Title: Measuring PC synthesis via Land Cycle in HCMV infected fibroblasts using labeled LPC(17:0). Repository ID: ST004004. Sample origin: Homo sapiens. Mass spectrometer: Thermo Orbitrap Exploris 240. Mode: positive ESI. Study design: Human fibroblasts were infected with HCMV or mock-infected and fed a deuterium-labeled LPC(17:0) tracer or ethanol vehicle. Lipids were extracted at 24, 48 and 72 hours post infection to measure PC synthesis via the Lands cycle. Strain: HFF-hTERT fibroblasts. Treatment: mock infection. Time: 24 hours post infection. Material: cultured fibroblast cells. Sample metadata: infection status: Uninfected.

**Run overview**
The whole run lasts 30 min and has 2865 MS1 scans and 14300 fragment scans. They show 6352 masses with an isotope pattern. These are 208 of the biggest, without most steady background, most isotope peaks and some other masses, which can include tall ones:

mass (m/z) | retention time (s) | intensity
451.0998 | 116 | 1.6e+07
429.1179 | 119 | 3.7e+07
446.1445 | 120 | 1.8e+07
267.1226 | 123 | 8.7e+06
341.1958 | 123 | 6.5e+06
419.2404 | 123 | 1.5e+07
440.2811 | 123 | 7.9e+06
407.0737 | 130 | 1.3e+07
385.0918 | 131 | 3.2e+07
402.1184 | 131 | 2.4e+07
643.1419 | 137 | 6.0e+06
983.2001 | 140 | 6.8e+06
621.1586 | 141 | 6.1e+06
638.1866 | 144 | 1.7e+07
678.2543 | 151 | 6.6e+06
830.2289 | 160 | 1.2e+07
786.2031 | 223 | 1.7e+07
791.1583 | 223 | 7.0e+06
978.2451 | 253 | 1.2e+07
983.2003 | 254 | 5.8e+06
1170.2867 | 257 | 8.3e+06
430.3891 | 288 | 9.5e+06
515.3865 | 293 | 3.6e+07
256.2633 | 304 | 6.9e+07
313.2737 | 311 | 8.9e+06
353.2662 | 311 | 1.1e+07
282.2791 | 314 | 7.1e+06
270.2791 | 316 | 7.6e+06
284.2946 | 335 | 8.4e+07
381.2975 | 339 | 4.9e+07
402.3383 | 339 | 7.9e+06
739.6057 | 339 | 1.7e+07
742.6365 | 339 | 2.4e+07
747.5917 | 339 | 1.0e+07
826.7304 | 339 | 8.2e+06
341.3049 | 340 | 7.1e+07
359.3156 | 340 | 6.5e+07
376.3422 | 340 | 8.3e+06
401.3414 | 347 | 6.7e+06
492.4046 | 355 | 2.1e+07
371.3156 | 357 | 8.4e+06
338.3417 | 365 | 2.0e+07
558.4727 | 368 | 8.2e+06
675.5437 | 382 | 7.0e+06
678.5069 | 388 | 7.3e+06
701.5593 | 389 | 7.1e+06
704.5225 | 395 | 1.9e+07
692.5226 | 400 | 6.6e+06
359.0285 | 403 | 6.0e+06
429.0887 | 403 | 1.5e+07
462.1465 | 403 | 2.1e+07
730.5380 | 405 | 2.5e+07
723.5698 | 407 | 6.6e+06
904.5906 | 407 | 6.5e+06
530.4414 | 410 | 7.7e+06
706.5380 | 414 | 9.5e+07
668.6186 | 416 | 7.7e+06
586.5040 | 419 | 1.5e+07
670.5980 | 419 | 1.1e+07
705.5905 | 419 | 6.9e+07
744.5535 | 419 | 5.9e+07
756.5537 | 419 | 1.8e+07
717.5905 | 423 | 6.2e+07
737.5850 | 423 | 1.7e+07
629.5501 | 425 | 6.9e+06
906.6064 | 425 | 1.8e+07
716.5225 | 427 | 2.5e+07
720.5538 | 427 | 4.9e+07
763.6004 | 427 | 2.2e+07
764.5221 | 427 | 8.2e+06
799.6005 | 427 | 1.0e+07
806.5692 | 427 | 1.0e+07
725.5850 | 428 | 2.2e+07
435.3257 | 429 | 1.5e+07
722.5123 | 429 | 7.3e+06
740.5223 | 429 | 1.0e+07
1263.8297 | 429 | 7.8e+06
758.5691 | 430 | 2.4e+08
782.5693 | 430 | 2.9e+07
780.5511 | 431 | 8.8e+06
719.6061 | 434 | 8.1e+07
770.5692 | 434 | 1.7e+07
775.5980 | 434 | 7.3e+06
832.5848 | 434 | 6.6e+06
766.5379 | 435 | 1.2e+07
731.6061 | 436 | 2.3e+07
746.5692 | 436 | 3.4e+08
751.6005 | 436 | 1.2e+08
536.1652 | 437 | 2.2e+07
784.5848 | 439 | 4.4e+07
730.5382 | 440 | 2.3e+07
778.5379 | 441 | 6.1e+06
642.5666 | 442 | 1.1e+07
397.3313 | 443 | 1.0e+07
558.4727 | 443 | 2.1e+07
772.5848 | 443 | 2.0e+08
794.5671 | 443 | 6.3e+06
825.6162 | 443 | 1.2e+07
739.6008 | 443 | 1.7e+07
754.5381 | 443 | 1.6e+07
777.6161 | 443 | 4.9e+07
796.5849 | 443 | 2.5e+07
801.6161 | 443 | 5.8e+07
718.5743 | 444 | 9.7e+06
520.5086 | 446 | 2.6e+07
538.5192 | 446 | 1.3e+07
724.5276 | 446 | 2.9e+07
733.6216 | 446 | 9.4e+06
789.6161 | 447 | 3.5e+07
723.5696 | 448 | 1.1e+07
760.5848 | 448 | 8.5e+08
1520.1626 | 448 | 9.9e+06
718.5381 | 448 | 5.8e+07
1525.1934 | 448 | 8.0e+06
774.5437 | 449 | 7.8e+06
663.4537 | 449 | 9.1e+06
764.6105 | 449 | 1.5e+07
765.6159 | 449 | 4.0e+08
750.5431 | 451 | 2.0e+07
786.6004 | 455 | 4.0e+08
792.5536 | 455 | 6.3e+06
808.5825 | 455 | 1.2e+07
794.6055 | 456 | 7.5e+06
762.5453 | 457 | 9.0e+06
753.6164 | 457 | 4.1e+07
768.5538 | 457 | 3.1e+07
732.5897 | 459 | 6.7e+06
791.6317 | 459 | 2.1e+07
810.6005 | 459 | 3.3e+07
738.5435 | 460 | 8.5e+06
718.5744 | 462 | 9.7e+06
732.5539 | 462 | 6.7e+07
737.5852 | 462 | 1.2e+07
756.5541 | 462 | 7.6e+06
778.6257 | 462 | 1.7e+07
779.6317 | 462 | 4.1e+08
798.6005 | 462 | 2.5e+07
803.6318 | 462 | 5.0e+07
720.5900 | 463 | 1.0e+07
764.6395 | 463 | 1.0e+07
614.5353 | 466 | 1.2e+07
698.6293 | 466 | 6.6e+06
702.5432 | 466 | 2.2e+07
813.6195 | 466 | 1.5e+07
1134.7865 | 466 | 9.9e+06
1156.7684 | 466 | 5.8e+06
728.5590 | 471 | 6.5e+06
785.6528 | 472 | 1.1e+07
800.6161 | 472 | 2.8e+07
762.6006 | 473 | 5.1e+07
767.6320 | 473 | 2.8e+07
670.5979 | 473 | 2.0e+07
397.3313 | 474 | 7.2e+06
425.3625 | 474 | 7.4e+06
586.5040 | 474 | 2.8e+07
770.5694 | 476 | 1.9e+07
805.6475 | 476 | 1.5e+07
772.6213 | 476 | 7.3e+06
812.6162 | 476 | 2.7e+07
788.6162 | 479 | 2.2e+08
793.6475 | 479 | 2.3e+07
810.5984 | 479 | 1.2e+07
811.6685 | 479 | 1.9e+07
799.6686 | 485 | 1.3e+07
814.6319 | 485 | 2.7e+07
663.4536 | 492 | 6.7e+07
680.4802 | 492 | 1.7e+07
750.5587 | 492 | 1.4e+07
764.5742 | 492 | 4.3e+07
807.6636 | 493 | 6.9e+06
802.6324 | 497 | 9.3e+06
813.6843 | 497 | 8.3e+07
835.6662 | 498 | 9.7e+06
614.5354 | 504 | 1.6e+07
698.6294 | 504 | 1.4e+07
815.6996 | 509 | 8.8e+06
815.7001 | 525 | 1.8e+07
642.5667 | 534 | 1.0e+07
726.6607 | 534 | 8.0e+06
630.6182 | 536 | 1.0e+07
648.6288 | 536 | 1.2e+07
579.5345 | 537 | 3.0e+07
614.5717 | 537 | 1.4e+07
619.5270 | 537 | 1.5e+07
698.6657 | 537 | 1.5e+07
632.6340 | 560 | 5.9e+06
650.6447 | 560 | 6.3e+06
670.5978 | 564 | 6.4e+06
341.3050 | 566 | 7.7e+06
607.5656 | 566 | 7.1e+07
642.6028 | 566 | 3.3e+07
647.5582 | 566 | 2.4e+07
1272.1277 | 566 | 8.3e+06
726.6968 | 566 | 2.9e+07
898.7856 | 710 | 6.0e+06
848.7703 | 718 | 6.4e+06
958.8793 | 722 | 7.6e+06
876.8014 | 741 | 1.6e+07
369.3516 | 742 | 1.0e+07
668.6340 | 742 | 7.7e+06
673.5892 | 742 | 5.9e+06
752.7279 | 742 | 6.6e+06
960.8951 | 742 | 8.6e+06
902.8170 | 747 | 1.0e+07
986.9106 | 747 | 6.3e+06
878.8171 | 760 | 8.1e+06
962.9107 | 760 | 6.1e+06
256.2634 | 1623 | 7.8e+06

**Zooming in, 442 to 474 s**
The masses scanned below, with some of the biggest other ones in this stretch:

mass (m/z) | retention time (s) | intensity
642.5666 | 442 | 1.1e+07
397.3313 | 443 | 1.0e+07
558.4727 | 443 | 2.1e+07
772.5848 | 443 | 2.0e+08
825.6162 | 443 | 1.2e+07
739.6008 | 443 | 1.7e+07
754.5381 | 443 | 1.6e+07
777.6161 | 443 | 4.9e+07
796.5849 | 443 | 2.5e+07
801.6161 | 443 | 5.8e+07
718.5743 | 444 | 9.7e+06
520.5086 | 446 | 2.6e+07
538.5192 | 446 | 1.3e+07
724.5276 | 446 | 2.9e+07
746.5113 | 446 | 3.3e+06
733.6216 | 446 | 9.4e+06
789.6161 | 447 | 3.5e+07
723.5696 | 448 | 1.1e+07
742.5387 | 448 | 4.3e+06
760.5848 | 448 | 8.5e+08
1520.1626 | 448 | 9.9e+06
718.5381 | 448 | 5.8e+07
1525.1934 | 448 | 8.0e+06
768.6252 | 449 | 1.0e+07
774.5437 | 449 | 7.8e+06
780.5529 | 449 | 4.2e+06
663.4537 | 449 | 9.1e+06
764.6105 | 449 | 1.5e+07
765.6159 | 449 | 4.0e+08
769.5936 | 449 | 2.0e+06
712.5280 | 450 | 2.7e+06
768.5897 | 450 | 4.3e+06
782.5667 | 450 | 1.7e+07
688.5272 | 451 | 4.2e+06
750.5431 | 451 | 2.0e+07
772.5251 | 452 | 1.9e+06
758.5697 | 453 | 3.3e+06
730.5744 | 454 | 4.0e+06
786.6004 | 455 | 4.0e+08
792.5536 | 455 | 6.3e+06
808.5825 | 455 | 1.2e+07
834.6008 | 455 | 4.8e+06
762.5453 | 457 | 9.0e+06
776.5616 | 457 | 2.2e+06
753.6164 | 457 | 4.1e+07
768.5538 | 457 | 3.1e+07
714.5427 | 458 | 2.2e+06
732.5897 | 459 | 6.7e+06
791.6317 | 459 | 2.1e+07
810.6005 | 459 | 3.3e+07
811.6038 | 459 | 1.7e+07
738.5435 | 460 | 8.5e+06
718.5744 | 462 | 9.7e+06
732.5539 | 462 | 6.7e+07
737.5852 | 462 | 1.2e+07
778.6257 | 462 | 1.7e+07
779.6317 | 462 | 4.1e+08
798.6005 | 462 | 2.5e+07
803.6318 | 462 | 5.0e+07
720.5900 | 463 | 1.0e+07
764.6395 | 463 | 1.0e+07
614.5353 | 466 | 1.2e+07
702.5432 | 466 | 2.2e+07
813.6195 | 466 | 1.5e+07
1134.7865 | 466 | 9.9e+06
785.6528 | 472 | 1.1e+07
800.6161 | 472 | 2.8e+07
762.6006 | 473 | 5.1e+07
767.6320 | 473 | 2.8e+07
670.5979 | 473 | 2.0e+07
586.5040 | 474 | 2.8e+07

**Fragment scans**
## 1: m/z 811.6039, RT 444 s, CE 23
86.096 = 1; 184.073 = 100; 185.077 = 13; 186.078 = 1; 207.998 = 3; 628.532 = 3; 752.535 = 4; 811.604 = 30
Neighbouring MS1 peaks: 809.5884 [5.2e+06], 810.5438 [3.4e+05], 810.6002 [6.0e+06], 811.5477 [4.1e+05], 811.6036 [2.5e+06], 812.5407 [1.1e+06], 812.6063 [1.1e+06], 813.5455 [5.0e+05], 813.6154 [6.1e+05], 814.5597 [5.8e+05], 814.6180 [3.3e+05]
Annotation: Probably PC 38:4, C46H84NO8P, as [M+H]+. What was isolated is the M+1 isotope of that ion.

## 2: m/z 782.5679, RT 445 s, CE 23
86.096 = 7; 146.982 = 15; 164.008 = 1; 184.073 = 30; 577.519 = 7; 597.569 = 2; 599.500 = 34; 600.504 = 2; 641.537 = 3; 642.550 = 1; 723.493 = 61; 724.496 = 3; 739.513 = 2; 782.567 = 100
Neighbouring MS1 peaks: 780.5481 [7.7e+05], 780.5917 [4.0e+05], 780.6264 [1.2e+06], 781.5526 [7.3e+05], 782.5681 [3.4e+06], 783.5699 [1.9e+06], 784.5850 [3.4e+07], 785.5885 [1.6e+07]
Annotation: Lipid PC 34:1 (C42H82NO8P, [M+Na]+); chains and positions are not fixed.
Assigned peaks:
- m/z 86.096 C5H12N+
- m/z 146.982 C2H5NaO4P+
- m/z 577.519 C37H69O4+
- m/z 599.500 C37H68NaO4+
- m/z 723.493 C39H73NaO8P+ loss of C3H9N
- m/z 782.567 C42H82NNaO8P+ (precursor)

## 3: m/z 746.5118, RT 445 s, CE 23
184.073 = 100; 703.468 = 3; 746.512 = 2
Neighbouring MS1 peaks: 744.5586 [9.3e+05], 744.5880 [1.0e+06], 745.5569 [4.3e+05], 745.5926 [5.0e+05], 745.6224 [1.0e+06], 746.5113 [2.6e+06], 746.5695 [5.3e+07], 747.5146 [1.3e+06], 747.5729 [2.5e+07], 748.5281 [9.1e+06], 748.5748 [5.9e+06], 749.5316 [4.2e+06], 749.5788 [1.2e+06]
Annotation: Ion formula C41H74NNaO7P+; adduct and structure open. This ion alone may not settle the call.

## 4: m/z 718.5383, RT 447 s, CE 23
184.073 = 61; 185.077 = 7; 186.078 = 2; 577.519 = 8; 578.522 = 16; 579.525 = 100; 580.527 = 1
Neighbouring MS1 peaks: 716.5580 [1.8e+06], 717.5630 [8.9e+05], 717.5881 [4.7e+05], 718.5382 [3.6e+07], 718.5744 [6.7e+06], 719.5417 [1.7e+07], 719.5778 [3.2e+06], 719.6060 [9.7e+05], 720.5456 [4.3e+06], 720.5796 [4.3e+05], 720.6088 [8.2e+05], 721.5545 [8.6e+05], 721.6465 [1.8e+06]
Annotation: Ion formula C39H77NO8P+; adduct and structure open. Class: Glycerophospholipids.
Assigned peaks:
- m/z 184.073 C5H15NO4P+
- m/z 577.519 C37H69O4+

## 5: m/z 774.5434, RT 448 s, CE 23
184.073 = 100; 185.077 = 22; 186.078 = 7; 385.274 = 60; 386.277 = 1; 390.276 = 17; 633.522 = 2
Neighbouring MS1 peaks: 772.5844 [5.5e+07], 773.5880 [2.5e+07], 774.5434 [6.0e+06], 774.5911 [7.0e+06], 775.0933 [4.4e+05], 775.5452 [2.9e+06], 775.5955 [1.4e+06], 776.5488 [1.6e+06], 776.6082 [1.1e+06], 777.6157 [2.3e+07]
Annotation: Ion formula C45H77NO7P+; adduct and structure open.
Assigned peaks:
- m/z 184.073 C5H15NO4P+
- m/z 385.274 C25H37O3+
- m/z 390.276 C20H41NO4P+

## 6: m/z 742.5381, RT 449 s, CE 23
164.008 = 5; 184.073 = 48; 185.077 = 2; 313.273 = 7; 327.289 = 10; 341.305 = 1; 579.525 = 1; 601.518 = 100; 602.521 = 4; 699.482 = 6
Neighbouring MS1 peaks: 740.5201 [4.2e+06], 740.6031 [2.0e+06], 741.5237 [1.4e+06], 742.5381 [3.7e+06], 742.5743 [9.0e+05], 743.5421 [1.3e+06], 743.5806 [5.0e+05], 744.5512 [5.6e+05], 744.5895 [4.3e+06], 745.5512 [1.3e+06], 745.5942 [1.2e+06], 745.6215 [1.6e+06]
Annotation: Ion formula C41H77NO8P+; adduct and structure open.
Assigned peaks:
- m/z 184.073 C5H15NO4P+
- m/z 313.273 C19H37O3+
- m/z 327.289 C20H39O3+
- m/z 601.518 C39H69O4+

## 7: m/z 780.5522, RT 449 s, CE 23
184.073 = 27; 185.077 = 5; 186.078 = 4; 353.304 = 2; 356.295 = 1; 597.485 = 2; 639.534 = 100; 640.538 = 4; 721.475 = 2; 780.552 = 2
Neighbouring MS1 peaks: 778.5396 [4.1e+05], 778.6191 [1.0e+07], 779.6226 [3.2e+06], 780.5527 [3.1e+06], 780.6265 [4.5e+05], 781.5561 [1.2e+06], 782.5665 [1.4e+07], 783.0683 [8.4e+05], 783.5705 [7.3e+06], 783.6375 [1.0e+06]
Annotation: Ion formula C44H79NO8P+; adduct and structure open. Class: Glycerophospholipids.
Assigned peaks:
- m/z 184.073 C5H15NO4P+
- m/z 639.534 C42H71O4+
- m/z 780.552 C44H79NO8P+ (precursor)

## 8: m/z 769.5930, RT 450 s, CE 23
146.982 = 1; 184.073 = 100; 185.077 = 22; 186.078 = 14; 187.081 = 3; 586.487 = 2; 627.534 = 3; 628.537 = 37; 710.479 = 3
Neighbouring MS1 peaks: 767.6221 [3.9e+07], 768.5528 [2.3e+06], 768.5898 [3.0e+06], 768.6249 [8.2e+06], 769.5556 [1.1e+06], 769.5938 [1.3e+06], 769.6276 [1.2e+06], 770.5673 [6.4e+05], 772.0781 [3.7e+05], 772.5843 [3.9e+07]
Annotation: Lipid PC O-36:4 (C44H82NO7P, [M+H]+); chains and positions are not fixed. What was isolated is the M+1 isotope of that ion. The spectrum may be mixed.

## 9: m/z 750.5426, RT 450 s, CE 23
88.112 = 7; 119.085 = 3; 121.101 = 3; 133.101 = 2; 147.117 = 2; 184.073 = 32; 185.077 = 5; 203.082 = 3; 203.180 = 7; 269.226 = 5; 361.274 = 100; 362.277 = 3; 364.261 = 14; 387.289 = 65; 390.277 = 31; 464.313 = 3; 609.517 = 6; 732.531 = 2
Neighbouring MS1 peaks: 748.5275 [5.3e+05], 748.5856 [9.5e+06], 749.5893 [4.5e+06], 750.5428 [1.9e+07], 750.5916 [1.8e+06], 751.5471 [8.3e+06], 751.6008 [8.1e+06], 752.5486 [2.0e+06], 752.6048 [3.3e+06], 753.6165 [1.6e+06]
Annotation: Ion formula C43H77NO7P+; adduct and structure open.
Assigned peaks:
- m/z 88.112 C5H14N+
- m/z 184.073 C5H15NO4P+
- m/z 203.180 C15H23+
- m/z 269.226 C20H29+
- m/z 361.274 C23H37O3+
- m/z 364.261 C18H39NO4P+
- m/z 387.289 C25H39O3+
- m/z 390.277 C20H41NO4P+

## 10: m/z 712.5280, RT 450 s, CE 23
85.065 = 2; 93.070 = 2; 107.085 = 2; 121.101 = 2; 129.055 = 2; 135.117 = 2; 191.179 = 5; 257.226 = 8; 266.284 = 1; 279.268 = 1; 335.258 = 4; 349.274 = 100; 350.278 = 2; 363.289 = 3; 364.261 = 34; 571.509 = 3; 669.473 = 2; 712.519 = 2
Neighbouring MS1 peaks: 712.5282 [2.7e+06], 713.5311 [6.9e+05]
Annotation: Ion formula C40H75NO7P+; adduct and structure open. Class: Glycerophospholipids.
Assigned peaks:
- m/z 191.179 C14H23+
- m/z 257.226 C19H29+
- m/z 349.274 C22H37O3+
- m/z 364.261 C18H39NO4P+

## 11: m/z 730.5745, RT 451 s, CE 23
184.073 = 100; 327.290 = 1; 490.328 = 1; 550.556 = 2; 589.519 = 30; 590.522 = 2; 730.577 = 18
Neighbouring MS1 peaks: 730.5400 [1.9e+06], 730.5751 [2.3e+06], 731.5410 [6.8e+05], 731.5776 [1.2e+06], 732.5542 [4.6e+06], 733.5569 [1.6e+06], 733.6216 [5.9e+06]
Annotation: Ion formula C41H81NO7P+; adduct and structure open. Class: Glycerophospholipids.
Assigned peaks:
- m/z 184.073 C5H15NO4P+
- m/z 589.519 C38H69O4+
- m/z 730.577 C41H81NO7P+ (precursor)

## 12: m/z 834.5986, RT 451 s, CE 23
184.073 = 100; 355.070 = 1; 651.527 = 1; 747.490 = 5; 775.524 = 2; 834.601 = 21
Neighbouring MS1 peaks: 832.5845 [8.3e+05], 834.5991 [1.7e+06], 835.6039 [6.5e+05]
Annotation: Lipid: PC 40:6 (C48H84NO8P, [M+H]+).
Assigned peaks:
- m/z 184.073 C5H15NO4P+
- m/z 834.601 C48H85NO8P+ (precursor)

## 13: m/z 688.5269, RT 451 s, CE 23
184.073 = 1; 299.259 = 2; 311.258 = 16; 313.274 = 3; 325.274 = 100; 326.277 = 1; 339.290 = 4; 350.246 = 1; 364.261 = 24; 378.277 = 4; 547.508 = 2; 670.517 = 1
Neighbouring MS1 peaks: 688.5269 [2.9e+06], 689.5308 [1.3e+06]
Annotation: C38H75NO7P+; most likely C38H74NO7P as [M+H]+. No structure assigned. Class: Glycerophospholipids.
Assigned peaks:
- m/z 311.258 C19H35O3+
- m/z 325.274 C20H37O3+
- m/z 339.290 C21H39O3+
- m/z 364.261 C18H39NO4P+

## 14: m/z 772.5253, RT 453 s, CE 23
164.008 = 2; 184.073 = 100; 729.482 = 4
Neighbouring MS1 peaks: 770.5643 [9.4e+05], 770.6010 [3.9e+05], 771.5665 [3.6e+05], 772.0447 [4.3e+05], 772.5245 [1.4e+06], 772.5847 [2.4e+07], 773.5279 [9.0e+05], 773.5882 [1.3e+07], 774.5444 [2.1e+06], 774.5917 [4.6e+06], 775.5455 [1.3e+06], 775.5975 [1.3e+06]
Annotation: Ion formula C43H76NNaO7P+; adduct and structure open. This ion alone may not settle the call.

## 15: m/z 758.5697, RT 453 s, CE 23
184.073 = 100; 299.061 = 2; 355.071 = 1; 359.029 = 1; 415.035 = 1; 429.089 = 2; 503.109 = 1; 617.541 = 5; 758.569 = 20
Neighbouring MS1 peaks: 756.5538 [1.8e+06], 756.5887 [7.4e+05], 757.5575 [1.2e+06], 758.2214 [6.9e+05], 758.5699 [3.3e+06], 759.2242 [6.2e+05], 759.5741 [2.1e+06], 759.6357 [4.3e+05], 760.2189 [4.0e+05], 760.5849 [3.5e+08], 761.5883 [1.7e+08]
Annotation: Level 3: PC 34:2 | C42H80NO8P | [M+H]+.
Assigned peaks:
- m/z 184.073 C5H15NO4P+
- m/z 758.569 C42H81NO8P+ (precursor)

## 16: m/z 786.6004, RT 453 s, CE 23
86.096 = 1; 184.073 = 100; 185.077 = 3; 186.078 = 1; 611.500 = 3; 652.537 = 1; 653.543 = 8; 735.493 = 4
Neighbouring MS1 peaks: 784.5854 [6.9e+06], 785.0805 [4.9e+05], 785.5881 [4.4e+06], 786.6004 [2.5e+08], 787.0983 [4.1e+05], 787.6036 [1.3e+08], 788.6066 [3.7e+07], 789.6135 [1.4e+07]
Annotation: Fragments are those of a phosphatidylcholine. Mass fits PC 36:2, C44H84NO8P, as [M+H]+.
Assigned peaks:
- m/z 184.073 C5H15NO4P+

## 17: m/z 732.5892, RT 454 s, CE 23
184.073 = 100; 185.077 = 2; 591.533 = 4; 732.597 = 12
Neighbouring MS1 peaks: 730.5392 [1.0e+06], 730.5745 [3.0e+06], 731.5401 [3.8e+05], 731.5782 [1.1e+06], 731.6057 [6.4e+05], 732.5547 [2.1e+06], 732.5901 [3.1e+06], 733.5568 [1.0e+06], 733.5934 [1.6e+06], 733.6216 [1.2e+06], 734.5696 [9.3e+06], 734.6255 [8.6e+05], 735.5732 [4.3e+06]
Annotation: Lipid PC O-33:1 (C41H82NO7P, [M+H]+); chains and positions are not fixed.
Assigned peaks:
- m/z 184.073 C5H15NO4P+
- m/z 732.597 C41H83NO7P+ (precursor)

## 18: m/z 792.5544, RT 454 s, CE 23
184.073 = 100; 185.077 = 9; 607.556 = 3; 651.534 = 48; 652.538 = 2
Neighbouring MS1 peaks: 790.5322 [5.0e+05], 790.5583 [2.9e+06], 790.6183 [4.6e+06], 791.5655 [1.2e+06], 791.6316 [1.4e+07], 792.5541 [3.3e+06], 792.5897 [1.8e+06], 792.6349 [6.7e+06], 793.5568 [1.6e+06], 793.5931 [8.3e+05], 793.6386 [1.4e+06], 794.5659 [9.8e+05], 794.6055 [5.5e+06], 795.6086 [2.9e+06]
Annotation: Ion formula C45H79NO8P+; adduct and structure open. Class: Glycerophospholipids.
Assigned peaks:
- m/z 184.073 C5H15NO4P+
- m/z 651.534 C43H71O4+

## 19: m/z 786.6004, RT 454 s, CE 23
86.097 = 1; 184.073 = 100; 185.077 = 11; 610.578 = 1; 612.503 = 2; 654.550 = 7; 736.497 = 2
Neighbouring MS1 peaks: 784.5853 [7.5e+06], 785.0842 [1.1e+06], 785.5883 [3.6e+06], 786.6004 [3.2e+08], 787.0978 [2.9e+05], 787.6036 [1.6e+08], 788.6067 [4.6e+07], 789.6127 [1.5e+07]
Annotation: Level 3: PC 36:2 | C44H84NO8P | [M+H]+.
Assigned peaks:
- m/z 184.073 C5H15NO4P+

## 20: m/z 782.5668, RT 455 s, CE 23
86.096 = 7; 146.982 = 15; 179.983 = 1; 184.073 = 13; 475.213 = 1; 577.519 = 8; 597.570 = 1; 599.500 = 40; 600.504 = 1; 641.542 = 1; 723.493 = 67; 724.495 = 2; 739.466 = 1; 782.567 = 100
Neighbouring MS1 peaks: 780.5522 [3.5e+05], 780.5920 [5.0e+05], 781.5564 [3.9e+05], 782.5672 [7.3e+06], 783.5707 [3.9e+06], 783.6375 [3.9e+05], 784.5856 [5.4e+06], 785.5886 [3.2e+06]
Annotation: Lipid PC 34:1 (C42H82NO8P, [M+Na]+); chains and positions are not fixed.
Assigned peaks:
- m/z 86.096 C5H12N+
- m/z 146.982 C2H5NaO4P+
- m/z 577.519 C37H69O4+
- m/z 599.500 C37H68NaO4+
- m/z 723.493 C39H73NaO8P+ loss of C3H9N
- m/z 782.567 C42H82NNaO8P+ (precursor)

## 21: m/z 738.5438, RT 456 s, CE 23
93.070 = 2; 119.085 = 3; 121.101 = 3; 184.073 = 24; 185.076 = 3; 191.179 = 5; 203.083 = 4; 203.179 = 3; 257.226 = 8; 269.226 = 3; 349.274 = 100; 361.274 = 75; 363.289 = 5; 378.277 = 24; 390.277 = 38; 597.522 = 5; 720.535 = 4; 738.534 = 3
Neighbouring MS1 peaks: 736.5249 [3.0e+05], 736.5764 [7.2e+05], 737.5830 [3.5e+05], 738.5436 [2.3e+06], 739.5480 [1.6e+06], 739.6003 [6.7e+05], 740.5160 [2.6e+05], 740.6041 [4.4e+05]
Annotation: C42H77NO7P+; most likely C42H76NO7P as [M+H]+. No structure assigned. Class: Glycerophospholipids.
Assigned peaks:
- m/z 184.073 C5H15NO4P+
- m/z 191.179 C14H23+
- m/z 257.226 C19H29+
- m/z 349.274 C22H37O3+
- m/z 361.274 C23H37O3+
- m/z 363.289 C23H39O3+
- m/z 378.277 C19H41NO4P+
- m/z 390.277 C20H41NO4P+
- m/z 738.534 C42H77NO7P+ (precursor)

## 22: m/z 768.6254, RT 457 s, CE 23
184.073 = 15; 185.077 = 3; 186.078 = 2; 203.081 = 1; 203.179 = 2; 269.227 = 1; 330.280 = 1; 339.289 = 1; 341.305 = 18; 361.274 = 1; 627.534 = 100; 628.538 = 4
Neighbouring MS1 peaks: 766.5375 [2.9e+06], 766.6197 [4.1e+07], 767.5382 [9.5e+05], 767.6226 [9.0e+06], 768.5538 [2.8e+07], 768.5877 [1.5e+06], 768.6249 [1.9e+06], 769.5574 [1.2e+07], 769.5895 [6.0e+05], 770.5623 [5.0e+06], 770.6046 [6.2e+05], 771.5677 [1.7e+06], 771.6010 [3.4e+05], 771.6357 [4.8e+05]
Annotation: Best ion formula, uncertain: C45H87NO6P+. This ion alone may not settle the call. The spectrum may be mixed.
Assigned peaks:
- m/z 184.073 C5H15NO4P+
- m/z 341.305 C21H41O3+

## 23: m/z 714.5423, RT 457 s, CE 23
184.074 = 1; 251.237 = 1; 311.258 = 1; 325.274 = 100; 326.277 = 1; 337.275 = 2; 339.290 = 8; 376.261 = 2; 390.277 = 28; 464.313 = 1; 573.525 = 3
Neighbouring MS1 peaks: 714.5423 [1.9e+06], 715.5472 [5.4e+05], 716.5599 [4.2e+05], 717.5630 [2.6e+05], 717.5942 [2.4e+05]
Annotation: Ion formula C40H77NO7P+; adduct and structure open. Class: Glycerophospholipids.
Assigned peaks:
- m/z 325.274 C20H37O3+
- m/z 339.290 C21H39O3+
- m/z 390.277 C20H41NO4P+

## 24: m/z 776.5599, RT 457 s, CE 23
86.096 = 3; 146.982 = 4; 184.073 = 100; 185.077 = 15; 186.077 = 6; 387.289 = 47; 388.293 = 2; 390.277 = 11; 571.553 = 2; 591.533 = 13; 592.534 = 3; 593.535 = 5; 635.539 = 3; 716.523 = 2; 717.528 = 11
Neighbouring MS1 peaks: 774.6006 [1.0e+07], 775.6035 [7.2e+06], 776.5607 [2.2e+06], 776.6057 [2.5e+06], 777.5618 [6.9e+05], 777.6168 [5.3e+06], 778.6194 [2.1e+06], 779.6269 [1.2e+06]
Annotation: Ion formula C45H79NO7P+; adduct and structure open. Class: Glycerophospholipids.
Assigned peaks:
- m/z 184.073 C5H15NO4P+
- m/z 387.289 C25H39O3+
- m/z 390.277 C20H41NO4P+
- m/z 591.533 C38H71O4+

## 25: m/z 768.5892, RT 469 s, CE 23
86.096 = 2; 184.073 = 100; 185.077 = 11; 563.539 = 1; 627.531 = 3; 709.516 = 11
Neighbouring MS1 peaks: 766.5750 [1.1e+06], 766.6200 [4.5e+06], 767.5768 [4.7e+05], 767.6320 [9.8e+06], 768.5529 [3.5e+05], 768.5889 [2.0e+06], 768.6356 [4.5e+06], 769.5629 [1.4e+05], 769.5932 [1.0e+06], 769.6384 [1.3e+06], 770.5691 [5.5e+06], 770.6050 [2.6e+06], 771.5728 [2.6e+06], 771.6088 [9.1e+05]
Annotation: Lipid PC O-36:4 (C44H82NO7P, [M+H]+); chains and positions are not fixed.
Assigned peaks:
- m/z 184.073 C5H15NO4P+
- m/z 709.516 C41H74O7P+ loss of C3H9N

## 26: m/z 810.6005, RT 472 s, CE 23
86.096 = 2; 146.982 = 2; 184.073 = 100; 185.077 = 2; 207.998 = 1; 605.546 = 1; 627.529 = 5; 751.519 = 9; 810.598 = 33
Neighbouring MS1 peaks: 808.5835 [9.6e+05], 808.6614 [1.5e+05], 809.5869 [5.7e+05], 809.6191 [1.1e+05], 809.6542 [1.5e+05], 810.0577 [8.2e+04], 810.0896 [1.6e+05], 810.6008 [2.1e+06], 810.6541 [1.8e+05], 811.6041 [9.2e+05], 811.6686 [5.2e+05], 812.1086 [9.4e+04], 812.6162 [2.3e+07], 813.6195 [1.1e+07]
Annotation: Ion formula C44H86NNaO8P+; adduct and structure open. Class: Glycerophospholipids.

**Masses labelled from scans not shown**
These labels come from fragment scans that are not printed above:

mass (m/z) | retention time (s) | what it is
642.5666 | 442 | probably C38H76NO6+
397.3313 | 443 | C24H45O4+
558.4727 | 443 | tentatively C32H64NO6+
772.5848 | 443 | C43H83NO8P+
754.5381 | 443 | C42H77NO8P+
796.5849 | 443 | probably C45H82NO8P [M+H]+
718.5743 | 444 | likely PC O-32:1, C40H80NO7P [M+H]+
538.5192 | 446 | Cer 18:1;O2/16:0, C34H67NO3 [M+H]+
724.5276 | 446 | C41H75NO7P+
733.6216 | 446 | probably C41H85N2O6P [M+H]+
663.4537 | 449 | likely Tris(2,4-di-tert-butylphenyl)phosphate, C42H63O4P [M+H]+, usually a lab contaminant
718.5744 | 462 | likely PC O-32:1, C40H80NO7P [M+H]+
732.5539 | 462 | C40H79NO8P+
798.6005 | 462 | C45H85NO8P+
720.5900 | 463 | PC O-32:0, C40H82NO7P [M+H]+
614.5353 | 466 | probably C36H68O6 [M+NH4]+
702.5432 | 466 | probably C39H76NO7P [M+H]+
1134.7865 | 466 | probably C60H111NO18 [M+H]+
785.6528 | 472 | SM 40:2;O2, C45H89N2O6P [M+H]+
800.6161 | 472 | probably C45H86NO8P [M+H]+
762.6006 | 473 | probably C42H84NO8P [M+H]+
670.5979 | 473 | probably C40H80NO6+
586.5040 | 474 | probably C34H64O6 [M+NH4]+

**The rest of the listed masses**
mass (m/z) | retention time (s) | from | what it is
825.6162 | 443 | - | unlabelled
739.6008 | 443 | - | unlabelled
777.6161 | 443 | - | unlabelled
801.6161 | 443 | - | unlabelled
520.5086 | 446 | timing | probably [M+H-H2O]+ of the molecule that gives 538.5192 (Cer 18:1;O2/16:0)
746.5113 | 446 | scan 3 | probably C41H74NNaO7P+
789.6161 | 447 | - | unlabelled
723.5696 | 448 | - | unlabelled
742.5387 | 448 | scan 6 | C41H77NO8P+
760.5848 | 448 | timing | probably [M+H]+ of the molecule that gives 782.5667 (PC 34:1)
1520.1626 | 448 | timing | probably [2M+H]+ of the molecule that gives 782.5667 (PC 34:1)
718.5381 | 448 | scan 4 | C39H77NO8P+
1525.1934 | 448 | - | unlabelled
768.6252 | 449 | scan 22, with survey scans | probably an isotope peak of 765.6159, and not the ion that its scan alone suggests
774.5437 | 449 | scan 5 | C45H77NO7P+
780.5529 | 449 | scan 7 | C44H79NO8P+
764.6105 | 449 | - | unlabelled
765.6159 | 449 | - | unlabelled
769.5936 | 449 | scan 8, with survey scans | probably an isotope peak of 768.5897
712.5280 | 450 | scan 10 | C40H75NO7P+
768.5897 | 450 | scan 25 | PC O-36:4, C44H82NO7P [M+H]+
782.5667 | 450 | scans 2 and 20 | PC 34:1, C42H82NO8P [M+Na]+
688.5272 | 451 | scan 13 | probably C38H74NO7P [M+H]+
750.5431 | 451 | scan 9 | C43H77NO7P+
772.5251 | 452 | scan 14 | probably C43H76NNaO7P+
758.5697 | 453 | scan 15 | PC 34:2, C42H80NO8P [M+H]+
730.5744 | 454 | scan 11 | C41H81NO7P+
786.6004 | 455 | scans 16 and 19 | PC 36:2, C44H84NO8P [M+H]+
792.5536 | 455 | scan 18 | C45H79NO8P+
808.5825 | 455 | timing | probably [M+Na]+ of the molecule that gives 786.6004 (PC 36:2)
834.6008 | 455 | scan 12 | PC 40:6, C48H84NO8P [M+H]+
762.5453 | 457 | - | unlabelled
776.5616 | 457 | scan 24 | C45H79NO7P+
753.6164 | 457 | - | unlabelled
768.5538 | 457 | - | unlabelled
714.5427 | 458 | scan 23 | C40H77NO7P+
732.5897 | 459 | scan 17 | PC O-33:1, C41H82NO7P [M+H]+
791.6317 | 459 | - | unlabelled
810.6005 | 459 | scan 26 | C44H86NNaO8P+
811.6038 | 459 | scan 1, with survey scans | probably an isotope peak of 810.6005
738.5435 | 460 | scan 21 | probably C42H76NO7P [M+H]+
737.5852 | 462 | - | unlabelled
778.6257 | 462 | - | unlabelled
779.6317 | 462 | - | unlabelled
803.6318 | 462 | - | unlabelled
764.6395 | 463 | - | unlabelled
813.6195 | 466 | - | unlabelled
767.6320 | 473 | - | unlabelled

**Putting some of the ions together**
- At 446 s, 2 masses probably come from one molecule, Cer 18:1;O2/16:0 (C34H67NO3): 538.5192 [M+H]+ and 520.5086 [M+H-H2O]+.
- At 450 s, 3 masses probably come from one molecule, PC 34:1 (C42H82NO8P): 782.5667 [M+Na]+, 760.5848 [M+H]+ and 1520.1626 [2M+H]+.
- At 455 s, 2 masses probably come from one molecule, PC 36:2 (C44H84NO8P): 786.6004 [M+H]+ and 808.5825 [M+Na]+.